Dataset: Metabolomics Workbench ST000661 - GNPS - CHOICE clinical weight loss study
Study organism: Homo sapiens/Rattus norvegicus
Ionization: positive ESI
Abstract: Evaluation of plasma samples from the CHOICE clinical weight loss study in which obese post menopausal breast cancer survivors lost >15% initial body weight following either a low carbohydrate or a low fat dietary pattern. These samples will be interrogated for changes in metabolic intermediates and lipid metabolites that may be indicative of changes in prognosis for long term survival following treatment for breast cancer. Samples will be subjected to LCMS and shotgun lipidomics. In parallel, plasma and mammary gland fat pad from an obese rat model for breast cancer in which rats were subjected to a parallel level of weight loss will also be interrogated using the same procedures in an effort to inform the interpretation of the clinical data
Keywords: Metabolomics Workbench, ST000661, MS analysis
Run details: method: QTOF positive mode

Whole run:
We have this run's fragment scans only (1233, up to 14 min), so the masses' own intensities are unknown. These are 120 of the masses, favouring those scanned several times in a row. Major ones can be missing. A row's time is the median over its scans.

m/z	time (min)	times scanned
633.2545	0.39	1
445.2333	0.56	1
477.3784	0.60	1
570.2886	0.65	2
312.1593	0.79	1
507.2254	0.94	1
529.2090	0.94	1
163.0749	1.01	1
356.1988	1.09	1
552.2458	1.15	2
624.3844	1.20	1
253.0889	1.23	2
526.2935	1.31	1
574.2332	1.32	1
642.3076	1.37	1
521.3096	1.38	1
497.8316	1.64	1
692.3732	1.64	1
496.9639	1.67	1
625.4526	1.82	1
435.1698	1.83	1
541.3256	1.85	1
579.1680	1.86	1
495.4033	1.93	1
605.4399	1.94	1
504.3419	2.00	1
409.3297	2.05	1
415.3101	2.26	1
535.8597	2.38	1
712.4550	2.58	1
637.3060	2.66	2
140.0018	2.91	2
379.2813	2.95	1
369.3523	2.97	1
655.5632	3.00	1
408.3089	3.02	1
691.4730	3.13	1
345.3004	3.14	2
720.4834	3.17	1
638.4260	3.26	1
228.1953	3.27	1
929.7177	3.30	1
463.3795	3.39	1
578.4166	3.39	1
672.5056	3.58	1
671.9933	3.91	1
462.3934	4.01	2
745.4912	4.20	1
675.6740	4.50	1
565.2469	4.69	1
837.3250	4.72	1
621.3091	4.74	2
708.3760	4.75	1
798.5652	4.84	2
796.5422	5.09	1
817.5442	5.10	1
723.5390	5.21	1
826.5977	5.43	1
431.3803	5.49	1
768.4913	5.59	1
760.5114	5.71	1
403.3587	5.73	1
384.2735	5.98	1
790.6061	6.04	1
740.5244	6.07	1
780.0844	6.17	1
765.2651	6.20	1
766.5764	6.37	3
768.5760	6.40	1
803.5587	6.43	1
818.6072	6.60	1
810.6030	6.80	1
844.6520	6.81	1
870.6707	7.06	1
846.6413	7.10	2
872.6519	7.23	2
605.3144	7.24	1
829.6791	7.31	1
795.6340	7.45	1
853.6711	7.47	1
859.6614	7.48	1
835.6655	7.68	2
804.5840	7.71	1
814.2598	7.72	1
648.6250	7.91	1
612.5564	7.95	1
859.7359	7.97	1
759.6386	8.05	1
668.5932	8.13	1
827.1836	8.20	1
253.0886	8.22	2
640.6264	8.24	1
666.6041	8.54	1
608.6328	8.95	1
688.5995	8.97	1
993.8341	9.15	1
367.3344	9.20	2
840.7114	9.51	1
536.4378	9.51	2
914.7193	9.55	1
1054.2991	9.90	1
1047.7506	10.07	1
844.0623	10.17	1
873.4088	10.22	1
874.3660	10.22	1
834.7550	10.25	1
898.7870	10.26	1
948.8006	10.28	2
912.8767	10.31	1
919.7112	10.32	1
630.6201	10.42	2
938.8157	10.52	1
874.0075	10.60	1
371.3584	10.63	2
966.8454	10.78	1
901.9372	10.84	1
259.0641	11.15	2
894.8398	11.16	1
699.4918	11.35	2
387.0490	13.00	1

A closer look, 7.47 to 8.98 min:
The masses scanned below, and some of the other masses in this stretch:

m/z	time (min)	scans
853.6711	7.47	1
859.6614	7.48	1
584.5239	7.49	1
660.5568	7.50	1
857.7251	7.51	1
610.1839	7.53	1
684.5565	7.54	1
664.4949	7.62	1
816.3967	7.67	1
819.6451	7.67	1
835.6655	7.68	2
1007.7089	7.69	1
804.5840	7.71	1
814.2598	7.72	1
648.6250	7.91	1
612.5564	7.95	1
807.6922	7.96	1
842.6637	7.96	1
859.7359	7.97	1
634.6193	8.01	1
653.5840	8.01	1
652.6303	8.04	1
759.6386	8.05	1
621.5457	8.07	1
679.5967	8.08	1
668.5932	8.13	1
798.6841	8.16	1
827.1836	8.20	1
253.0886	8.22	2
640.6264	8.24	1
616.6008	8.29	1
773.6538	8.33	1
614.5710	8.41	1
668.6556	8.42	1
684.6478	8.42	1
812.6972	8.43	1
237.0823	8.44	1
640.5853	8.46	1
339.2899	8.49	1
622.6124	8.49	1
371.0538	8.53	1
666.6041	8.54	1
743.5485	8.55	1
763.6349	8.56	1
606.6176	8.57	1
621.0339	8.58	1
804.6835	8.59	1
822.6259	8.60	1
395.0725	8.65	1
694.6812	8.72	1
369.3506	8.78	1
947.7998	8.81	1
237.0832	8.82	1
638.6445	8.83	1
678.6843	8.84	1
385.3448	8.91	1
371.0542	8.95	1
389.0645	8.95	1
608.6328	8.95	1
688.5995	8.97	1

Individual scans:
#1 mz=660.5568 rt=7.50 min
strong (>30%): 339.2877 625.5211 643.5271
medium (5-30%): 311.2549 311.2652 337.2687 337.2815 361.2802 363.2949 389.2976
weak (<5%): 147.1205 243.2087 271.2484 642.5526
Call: The ion is C41H74NO5+. This scan alone may not settle the call.

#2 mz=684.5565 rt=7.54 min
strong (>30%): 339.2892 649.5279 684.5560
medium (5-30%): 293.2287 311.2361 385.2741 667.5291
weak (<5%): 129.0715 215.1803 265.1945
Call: Ion C43H74NO5+, likely [M+NH4]+ of C43H70O5; structure open. Confidence 0.98. Likely class: Glycerolipids.
Annotated peaks: m/z 684.5560 C43H74NO5+ precursor | m/z 667.5291 C43H71O5+ (NH3 lost) | m/z 385.2741 C25H37O3+ | m/z 339.2892 C21H39O3+ | m/z 293.2287 C22H29+ | m/z 215.1803 C16H23+

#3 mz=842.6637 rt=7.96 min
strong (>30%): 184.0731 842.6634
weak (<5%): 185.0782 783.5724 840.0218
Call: Fragments are those of a phosphatidylcholine. Mass fits PC 40:2, C48H92NO8P, as [M+H]+. Only the total of carbons and double bonds is known.
Annotated peaks: m/z 842.6634 C48H93NO8P+ precursor | m/z 184.0731 C5H15NO4P+

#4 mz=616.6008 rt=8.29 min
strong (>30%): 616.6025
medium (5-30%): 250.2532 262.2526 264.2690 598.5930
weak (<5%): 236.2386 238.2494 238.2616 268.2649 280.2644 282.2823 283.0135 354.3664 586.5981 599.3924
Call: Cer 41:2;O2, C41H79NO3, [M+H-H2O]+; ceramide by its class-specific fragments.
Annotated peaks: m/z 616.6025 C41H78NO2+ precursor | m/z 598.5930 C41H76NO+ (H2O lost) | m/z 280.2644 C18H34NO+ | m/z 268.2649 C17H34NO+ | m/z 264.2690 C18H34N+ | m/z 262.2526 C18H32N+ | m/z 250.2532 C17H32N+ | m/z 236.2386 C16H30N+

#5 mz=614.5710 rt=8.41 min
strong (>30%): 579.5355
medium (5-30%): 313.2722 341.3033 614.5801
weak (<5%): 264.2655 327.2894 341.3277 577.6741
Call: Ion formula probably C37H76NO5+. Another ion of the same compound would help confirm this. Confidence 0.59.
Annotated peaks: m/z 614.5801 C37H76NO5+ precursor | m/z 579.5355 C37H71O4+ (H2O + NH3 lost)

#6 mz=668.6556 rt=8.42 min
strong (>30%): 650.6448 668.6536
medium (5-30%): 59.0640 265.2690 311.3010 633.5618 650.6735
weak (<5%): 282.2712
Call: Ion C42H86NO4+, likely [M+H]+ of C42H85NO4; structure open.

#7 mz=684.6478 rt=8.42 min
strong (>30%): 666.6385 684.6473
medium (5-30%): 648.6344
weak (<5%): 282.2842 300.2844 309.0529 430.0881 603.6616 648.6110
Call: Neutral losses: H2O to 666.6385. Tentative formulas, best first: C42H86NO5+, score 0.91. If right, neutral C42H85NO5, [M+H]+. Under C42H86NO5+: assigned product ions: 666.6385 C42H84NO4+, 648.6344 C42H82NO3+.

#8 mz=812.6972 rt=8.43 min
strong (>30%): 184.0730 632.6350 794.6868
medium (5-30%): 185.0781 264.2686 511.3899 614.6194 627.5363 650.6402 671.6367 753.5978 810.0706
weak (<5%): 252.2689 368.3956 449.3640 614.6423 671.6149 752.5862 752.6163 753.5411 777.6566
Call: Neutral losses: H2O to 794.6868, C6H12O6 to 632.6350.

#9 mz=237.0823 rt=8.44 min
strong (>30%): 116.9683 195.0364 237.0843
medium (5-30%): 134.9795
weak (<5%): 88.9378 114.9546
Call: Reads as inorganic or metal-containing ion. Confidence 0.93.

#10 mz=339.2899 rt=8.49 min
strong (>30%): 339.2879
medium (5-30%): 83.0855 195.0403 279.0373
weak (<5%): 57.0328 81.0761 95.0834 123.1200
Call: Fragments with one fitting formula: 83.0855 C6H11+, 57.0328 C3H5O+.

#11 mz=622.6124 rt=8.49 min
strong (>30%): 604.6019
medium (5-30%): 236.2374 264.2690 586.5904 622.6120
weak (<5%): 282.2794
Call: Tentatively the lipid Cer 40:1;O2 (C40H79NO3, [M+H]+). Confidence 0.56.
Annotated peaks: m/z 622.6120 C40H80NO3+ precursor | m/z 604.6019 C40H78NO2+ (H2O lost) | m/z 282.2794 C18H36NO+ | m/z 264.2690 C18H34N+ | m/z 236.2374 C16H30N+

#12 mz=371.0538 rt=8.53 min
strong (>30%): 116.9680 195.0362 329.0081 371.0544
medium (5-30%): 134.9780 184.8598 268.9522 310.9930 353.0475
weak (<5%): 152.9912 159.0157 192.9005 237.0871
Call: Reads as metal adduct ion. Confidence 0.78.

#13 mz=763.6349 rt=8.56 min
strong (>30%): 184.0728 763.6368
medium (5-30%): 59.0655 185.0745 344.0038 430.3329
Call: Tentatively the lipid PC O-34:1 (C42H84NO7P, [M+NH4]+). This scan alone may not settle the call. Confidence 0.54.

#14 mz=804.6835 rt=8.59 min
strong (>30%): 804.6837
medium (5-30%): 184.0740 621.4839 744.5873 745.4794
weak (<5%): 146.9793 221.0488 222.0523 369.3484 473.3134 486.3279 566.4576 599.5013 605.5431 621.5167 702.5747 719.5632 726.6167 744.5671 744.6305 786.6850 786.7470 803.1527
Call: Ion formula probably C46H95NO7P+. This scan alone may not settle the call.

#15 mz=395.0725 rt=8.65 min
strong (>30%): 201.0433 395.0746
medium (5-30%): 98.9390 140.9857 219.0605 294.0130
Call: Tentative formulas, best first: C17H19N2O5S2+, score 0.43.

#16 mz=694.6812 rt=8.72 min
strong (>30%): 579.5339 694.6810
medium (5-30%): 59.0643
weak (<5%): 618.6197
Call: Reads as inorganic or metal-containing ion. Confidence 0.80.

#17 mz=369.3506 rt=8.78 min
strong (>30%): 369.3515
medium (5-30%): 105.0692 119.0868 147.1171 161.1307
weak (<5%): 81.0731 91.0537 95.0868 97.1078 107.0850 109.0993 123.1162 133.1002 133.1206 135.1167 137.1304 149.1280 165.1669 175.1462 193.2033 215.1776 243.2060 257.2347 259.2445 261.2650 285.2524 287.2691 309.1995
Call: Ion formula probably C27H45+.

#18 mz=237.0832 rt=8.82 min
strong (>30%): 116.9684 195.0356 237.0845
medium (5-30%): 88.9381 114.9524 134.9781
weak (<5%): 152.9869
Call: Reads as inorganic or metal-containing ion. Confidence 0.93.

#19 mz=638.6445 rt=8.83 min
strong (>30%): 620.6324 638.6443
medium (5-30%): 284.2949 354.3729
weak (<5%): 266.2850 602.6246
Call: The ion is C41H84NO3+.

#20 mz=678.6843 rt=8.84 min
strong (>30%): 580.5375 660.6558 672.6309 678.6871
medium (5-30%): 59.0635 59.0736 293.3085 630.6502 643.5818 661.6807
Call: Reads as inorganic or metal-containing ion. Confidence 0.80.

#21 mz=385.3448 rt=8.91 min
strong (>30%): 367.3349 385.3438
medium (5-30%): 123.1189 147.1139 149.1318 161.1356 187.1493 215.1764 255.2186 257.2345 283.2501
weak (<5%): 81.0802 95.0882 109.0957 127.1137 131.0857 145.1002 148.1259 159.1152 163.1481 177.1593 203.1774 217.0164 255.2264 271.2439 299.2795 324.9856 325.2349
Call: Neutral losses: H2O to 367.3349. Fragments with one fitting formula: 163.1481 C12H19+, 131.0857 C10H11+.

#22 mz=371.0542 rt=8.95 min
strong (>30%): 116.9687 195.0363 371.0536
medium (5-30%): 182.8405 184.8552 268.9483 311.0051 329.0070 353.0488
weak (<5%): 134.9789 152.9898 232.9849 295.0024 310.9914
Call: Reads as metal adduct ion. Confidence 0.78.

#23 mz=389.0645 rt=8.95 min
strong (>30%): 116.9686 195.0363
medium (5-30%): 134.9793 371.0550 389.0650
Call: Possibly a dimer of the ion at 195.0363. Neutral losses: H2O to 371.0550.

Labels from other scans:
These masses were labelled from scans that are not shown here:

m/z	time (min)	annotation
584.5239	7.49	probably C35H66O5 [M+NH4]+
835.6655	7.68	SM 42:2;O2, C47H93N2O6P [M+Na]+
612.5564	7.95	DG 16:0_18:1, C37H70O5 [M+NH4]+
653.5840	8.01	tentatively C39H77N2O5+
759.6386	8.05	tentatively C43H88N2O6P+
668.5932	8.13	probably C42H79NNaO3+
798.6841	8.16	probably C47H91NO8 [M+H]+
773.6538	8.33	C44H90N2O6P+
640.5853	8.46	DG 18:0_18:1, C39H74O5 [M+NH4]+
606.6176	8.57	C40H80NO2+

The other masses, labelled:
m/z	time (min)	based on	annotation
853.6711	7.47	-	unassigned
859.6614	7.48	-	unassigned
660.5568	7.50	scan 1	probably C41H74NO5+
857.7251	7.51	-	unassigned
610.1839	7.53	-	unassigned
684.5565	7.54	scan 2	probably C43H70O5 [M+NH4]+
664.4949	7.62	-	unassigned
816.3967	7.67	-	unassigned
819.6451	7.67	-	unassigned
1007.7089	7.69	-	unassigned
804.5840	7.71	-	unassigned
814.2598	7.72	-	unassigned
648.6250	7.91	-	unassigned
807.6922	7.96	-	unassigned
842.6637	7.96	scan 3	PC 40:2, C48H92NO8P [M+H]+
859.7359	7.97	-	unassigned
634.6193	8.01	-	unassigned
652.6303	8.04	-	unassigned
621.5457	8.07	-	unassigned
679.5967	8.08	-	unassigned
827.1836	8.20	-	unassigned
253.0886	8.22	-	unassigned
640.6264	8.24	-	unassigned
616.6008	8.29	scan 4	Cer 41:2;O2, C41H79NO3 [M+H-H2O]+
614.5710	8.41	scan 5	tentatively C37H76NO5+
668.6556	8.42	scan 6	probably C42H85NO4 [M+H]+
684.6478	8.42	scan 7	unassigned
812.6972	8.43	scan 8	unassigned
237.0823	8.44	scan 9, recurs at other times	probably an inorganic or metal-containing ion (perhaps background, or a peak's tail)
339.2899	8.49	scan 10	unassigned
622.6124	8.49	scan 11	tentatively Cer 40:1;O2, C40H79NO3 [M+H]+
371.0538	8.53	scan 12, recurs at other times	probably a metal adduct ion (perhaps background, or a peak's tail)
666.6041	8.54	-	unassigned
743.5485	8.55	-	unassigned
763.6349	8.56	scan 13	tentatively PC O-34:1, C42H84NO7P [M+NH4]+
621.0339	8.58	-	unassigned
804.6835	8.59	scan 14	tentatively C46H95NO7P+
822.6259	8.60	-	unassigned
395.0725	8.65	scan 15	unassigned
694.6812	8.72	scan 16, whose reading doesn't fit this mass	unassigned
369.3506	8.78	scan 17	tentatively C27H45+
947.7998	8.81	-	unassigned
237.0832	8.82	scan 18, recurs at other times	probably an inorganic or metal-containing ion (perhaps background, or a peak's tail)
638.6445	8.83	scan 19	probably C41H84NO3+
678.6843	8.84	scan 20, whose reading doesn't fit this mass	unassigned
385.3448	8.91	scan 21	unassigned
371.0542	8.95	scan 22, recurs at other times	probably a metal adduct ion (perhaps background, or a peak's tail)
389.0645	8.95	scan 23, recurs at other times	unassigned (perhaps background, or a peak's tail)
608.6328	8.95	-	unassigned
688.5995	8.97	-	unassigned